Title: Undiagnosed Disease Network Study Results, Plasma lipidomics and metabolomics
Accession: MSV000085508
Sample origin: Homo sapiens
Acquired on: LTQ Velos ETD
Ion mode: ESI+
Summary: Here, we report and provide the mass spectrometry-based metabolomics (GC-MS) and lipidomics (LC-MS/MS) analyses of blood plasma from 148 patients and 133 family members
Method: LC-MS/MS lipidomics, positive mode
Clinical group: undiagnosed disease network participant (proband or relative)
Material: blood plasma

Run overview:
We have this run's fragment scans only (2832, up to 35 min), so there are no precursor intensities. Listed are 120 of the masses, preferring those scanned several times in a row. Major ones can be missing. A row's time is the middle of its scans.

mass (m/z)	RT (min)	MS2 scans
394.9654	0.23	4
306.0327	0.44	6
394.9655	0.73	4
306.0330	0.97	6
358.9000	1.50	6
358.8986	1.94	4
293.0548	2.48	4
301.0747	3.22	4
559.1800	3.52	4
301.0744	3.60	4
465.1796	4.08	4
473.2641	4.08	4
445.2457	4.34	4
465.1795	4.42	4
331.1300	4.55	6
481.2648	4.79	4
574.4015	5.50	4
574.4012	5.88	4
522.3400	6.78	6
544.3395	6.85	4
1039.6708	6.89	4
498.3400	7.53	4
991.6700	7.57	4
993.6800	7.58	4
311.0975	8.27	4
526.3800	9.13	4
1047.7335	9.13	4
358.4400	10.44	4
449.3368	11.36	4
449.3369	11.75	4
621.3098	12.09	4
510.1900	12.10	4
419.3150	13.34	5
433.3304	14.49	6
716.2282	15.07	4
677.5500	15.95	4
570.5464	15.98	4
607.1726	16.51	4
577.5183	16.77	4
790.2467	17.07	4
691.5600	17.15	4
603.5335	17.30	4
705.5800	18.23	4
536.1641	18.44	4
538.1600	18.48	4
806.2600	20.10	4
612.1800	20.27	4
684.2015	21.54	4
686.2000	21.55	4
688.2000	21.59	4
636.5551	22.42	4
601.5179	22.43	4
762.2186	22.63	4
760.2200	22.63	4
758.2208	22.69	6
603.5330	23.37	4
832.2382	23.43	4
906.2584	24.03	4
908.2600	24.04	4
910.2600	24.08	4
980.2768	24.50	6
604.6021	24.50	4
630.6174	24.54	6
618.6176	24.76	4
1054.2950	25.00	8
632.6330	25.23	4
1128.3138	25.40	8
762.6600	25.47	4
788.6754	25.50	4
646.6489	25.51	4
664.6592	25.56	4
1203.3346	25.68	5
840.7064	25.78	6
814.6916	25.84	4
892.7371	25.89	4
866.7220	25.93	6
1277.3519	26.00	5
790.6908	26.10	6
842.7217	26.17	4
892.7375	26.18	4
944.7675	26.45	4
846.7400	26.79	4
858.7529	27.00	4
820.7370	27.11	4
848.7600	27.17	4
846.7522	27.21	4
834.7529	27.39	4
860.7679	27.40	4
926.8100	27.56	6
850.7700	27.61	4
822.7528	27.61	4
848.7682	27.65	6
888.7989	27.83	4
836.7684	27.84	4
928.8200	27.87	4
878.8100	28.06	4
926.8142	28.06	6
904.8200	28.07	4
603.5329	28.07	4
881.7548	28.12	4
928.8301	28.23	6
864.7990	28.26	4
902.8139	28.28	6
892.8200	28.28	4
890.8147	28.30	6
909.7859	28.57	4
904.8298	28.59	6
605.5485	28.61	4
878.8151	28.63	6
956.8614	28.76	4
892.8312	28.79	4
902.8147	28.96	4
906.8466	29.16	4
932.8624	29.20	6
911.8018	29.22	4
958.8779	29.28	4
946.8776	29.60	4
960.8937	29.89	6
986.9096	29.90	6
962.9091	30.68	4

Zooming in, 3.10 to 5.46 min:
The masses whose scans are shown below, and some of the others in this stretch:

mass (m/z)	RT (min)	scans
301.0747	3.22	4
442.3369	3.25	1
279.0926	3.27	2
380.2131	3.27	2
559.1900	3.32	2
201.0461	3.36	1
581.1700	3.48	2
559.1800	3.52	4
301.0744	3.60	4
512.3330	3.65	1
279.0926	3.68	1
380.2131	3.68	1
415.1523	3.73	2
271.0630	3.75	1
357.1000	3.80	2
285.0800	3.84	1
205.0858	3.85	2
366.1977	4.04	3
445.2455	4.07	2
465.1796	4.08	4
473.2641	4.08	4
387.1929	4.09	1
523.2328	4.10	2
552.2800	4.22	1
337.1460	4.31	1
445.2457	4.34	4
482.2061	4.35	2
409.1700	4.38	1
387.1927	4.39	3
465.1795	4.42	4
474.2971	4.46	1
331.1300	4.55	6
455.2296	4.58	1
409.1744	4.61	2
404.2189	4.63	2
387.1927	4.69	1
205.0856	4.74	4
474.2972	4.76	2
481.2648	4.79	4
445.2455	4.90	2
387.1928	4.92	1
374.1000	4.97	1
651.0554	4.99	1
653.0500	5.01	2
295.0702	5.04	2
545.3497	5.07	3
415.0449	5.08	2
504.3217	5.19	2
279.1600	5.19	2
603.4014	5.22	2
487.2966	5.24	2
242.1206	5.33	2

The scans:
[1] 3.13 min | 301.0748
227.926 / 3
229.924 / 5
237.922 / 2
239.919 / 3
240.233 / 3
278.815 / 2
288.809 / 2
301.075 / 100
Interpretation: Tentative composition C16H14ClN2O2+. This scan alone may not settle the call.

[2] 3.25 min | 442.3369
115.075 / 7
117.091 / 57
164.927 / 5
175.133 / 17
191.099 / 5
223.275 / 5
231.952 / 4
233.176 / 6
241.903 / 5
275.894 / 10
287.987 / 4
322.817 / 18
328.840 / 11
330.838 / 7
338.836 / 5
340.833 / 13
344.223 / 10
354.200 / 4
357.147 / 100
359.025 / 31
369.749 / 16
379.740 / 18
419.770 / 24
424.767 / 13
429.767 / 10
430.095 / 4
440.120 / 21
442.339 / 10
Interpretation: Tentative composition C21H48NO8+. Some main peaks are unassigned, so the spectrum may be mixed.

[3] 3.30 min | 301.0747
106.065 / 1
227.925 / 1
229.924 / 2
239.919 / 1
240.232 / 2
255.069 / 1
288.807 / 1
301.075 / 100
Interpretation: Tentative composition C16H14ClN2O2+. This scan alone may not settle the call.

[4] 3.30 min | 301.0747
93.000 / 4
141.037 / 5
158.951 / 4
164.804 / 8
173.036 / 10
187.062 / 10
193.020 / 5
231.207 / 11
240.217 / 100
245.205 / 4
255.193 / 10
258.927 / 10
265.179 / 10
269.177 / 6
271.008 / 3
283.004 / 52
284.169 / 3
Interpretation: Tentative composition C16H14ClN2O2+. This scan alone may not settle the call. Some main peaks are unassigned, so the spectrum may be mixed.

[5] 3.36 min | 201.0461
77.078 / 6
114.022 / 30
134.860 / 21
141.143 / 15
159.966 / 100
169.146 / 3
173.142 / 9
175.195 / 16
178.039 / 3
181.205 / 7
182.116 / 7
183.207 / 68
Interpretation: Composition C13H10Cl+; not identified further. This scan alone may not settle the call. Some main peaks are unassigned, so the spectrum may be mixed.

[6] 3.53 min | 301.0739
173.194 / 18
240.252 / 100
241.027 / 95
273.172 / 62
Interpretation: Tentative composition C16H14ClN2O2+. This scan alone may not settle the call.

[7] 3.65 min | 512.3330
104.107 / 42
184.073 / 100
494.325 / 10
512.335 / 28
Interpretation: Tentatively the lipid LPC 16:0;O (C24H50NO8P, [M+H]+).
Peaks:
- m/z 512.335 C24H51NO8P+ precursor
- m/z 494.325 C24H49NO7P+ (loss of H2O)
- m/z 184.073 C5H15NO4P+
- m/z 104.107 C5H14NO+

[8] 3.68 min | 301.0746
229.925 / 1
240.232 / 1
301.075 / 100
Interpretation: Tentative composition C14H13N4O2S+.

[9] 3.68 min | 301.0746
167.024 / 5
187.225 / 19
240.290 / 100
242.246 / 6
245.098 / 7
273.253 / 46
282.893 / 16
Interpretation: Tentative composition C14H13N4O2S+. This scan alone may not settle the call. Some main peaks are unassigned, so the spectrum may be mixed.

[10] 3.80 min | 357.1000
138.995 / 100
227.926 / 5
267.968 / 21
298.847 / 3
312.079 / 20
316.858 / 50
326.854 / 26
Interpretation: Likely formula C19H17ClN2O3 ([M+H]+, ion C19H18ClN2O3+). Class: Indoles and derivatives.
Possible structures for C19H17ClN2O3 [M+H]+ (probability):
- COc1ccc2c(c1)c(CC(N)=O)c(C)n2C(=O)c1ccc(Cl)cc1 (39%)
- COc1ccc2c(c1)c(CC(N)=O)c(C)n2C(=O)c1cccc(Cl)c1 (in silico) (5%)
- other (56%)
Peaks:
- m/z 312.079 C18H15ClNO2+ (loss of CH3NO)
- m/z 138.995 C7H4ClO+

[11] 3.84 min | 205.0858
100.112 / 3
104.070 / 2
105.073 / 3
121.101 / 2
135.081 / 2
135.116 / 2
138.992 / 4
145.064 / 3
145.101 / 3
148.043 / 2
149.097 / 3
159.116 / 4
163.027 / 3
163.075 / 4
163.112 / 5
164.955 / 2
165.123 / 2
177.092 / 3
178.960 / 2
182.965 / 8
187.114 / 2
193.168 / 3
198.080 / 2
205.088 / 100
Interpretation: Neutral losses: CO to 177.092, C2H2O to 163.075, C2H4O2 to 145.064. Fragments with one fitting formula: 145.101 C11H13+, 135.081 C9H11O+, 100.112 C6H14N+. No confident formula. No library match.

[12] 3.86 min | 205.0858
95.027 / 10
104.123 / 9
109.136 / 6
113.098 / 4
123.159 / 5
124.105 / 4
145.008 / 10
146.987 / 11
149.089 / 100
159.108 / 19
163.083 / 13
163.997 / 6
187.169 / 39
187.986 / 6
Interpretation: Tentative composition C12H13O3+. This scan alone may not settle the call. Some main peaks are unassigned, so the spectrum may be mixed.

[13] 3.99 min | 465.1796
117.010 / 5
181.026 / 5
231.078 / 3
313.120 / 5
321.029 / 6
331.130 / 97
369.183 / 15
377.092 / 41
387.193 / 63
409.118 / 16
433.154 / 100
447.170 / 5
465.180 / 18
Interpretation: Neutral losses: CH4O to 433.154, C4H8 to 409.118. Candidate ion formulas, none certain: C20H35O8P2+ 0.62. If right, neutral C20H34O8P2, [M+H]+. If C20H35O8P2+: assigned ions: 447.170 C20H33O7P2+, 433.154 C19H31O7P2+, 409.118 C16H27O8P2+, 377.092 C15H23O7P2+, 369.183 C19H30O5P+, 321.029 C11H15O7P2+, 313.120 C15H22O5P+, 181.026 C5H10O5P+. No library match.

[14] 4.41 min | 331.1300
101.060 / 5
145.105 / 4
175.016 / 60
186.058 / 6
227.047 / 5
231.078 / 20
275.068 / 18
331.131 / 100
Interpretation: Tentative composition C15H24O6P+.
Possible structures for C15H23O6P [M+H]+ (probability):
- CCCCOP(=O)(OCC1(CO)COC1)Oc1ccccc1 (in silico) (15%)
- other (85%)
Peaks:
- m/z 331.131 C15H24O6P+ precursor
- m/z 275.068 C11H16O6P+ (loss of C4H8)
- m/z 231.078 C10H16O4P+
- m/z 227.047 C10H12O4P+
- m/z 175.016 C6H8O4P+
- m/z 101.060 C5H9O2+

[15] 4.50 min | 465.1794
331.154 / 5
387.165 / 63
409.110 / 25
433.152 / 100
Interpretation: Candidate ion formulas, none certain: C21H29N4O6S+ 0.17. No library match.

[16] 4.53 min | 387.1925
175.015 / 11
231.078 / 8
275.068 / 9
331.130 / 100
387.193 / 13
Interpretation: Neutral losses: C4H8 to 331.130. Candidate ion formulas, none certain: C19H32O6P+ 0.56; C24H28NaO3+ 0.08. If right, neutral C19H31O6P, [M+H]+. If C19H32O6P+: assigned ions: 331.130 C15H24O6P+, 275.068 C11H16O6P+, 231.078 C10H16O4P+, 175.015 C6H8O4P+. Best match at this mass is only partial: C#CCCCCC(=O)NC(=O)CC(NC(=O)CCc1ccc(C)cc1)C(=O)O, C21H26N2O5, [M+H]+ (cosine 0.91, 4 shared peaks).

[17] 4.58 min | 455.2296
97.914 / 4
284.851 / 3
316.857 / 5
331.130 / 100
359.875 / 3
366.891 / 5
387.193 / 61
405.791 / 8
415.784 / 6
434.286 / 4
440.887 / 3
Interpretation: Tentative composition C25H27N8O+. This scan alone may not settle the call.
Peaks:
- m/z 387.193 C22H23N6O+ (loss of C3H4N2)
- m/z 331.130 C18H15N6O+

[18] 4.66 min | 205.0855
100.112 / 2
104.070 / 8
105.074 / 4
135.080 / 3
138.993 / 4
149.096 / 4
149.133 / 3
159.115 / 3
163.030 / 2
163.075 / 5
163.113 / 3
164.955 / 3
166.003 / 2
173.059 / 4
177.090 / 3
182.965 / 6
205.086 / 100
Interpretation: Tentative composition C12H13O3+. This scan alone may not settle the call.

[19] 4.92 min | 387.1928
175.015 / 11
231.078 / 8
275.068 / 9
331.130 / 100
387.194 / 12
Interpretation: Neutral losses: C4H8 to 331.130. Candidate ion formulas, none certain: C19H32O6P+ 0.38. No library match.

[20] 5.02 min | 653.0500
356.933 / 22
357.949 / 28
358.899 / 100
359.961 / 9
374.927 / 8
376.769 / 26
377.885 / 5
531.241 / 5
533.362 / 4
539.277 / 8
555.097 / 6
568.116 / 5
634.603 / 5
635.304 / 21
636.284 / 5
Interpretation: Reads as inorganic or metal-containing ion.

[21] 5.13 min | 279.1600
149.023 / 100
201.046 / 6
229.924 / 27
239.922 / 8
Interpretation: Likely formula C16H22O4 ([M+H]+, ion C16H23O4+).
Peaks:
- m/z 149.023 C8H5O3+

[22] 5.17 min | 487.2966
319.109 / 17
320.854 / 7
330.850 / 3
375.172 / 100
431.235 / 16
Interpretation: [M+H]+ of C29H43O4P; best candidate, uncertain: CC(C)(C)c1cc2c(c(C(C)(C)C)c1)OP(=O)(O)Oc1c(cc(C(C)(C)C)cc1C(C)(C)C)C2.
Possible structures for C29H43O4P [M+H]+ (probability):
- CC(C)(C)c1cc2c(c(C(C)(C)C)c1)OP(=O)(O)Oc1c(cc(C(C)(C)C)cc1C(C)(C)C)C2 (52%)
- other (48%)
Peaks:
- m/z 431.235 C25H36O4P+ (loss of C4H8)
- m/z 375.172 C21H28O4P+
- m/z 319.109 C17H20O4P+

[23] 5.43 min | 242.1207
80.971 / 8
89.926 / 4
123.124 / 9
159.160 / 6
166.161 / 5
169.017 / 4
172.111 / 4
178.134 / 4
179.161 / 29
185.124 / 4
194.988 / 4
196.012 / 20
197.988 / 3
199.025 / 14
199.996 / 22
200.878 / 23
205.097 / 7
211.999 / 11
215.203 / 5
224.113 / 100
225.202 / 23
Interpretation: Tentative composition C12H20NO2S+. This scan alone may not settle the call. Some main peaks are unassigned, so the spectrum may be mixed.

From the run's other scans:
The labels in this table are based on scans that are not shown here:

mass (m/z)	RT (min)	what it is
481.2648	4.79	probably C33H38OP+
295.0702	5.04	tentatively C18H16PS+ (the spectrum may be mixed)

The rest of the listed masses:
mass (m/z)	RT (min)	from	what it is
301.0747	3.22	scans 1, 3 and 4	tentatively C16H14ClN2O2+
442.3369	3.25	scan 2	tentatively C21H48NO8+ (the spectrum may be mixed)
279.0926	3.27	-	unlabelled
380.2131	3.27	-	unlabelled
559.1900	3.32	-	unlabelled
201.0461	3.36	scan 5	probably C13H10Cl+ (the spectrum may be mixed)
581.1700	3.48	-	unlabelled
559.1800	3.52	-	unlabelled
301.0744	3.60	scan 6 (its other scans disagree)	tentatively C16H14ClN2O2+
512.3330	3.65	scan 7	tentatively LPC 16:0;O, C24H50NO8P [M+H]+
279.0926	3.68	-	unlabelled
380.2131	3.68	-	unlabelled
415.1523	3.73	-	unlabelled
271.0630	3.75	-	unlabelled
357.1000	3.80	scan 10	probably C19H17ClN2O3 [M+H]+
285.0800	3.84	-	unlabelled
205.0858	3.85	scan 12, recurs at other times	tentatively C12H13O3+ (the spectrum may be mixed) (perhaps background, or a peak's tail)
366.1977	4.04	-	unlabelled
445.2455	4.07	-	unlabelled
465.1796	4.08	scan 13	unlabelled
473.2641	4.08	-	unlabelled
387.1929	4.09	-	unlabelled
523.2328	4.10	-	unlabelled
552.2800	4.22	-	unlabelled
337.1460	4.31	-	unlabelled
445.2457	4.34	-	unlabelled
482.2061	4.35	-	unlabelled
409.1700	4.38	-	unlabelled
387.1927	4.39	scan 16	unlabelled
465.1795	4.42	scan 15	unlabelled
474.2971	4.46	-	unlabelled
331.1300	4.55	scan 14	tentatively C15H24O6P+
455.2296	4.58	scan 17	tentatively C25H27N8O+
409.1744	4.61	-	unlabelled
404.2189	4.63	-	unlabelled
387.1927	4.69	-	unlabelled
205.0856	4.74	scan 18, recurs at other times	tentatively C12H13O3+ (perhaps background, or a peak's tail)
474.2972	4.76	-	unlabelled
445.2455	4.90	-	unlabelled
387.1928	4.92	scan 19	unlabelled
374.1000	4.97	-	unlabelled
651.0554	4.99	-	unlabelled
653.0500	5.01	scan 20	probably an inorganic or metal-containing ion
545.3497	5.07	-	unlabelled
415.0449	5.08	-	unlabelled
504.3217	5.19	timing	probably [M+NH4]+ of the molecule that gives 487.2966 (C29H43O4P), usually a lab contaminant
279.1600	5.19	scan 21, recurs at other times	probably C16H22O4 [M+H]+ (perhaps background, or a peak's tail)
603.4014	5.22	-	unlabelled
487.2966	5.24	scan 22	tentatively CC(C)(C)c1cc2c(c(C(C)(C)C)c1)OP(=O)(O)Oc1c(cc(C(C)(C)C)cc1C(C)(C)C)C2, C29H43O4P [M+H]+, usually a lab contaminant
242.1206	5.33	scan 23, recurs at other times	tentatively C12H20NO2S+ (the spectrum may be mixed) (perhaps background, or a peak's tail)

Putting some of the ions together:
- At 5.24 min, 2 masses probably come from one molecule, tentatively CC(C)(C)c1cc2c(c(C(C)(C)C)c1)OP(=O)(O)Oc1c(cc(C(C)(C)C)cc1C(C)(C)C)C2 (C29H43O4P), usually a lab contaminant: 487.2966 [M+H]+ and 504.3217 [M+NH4]+.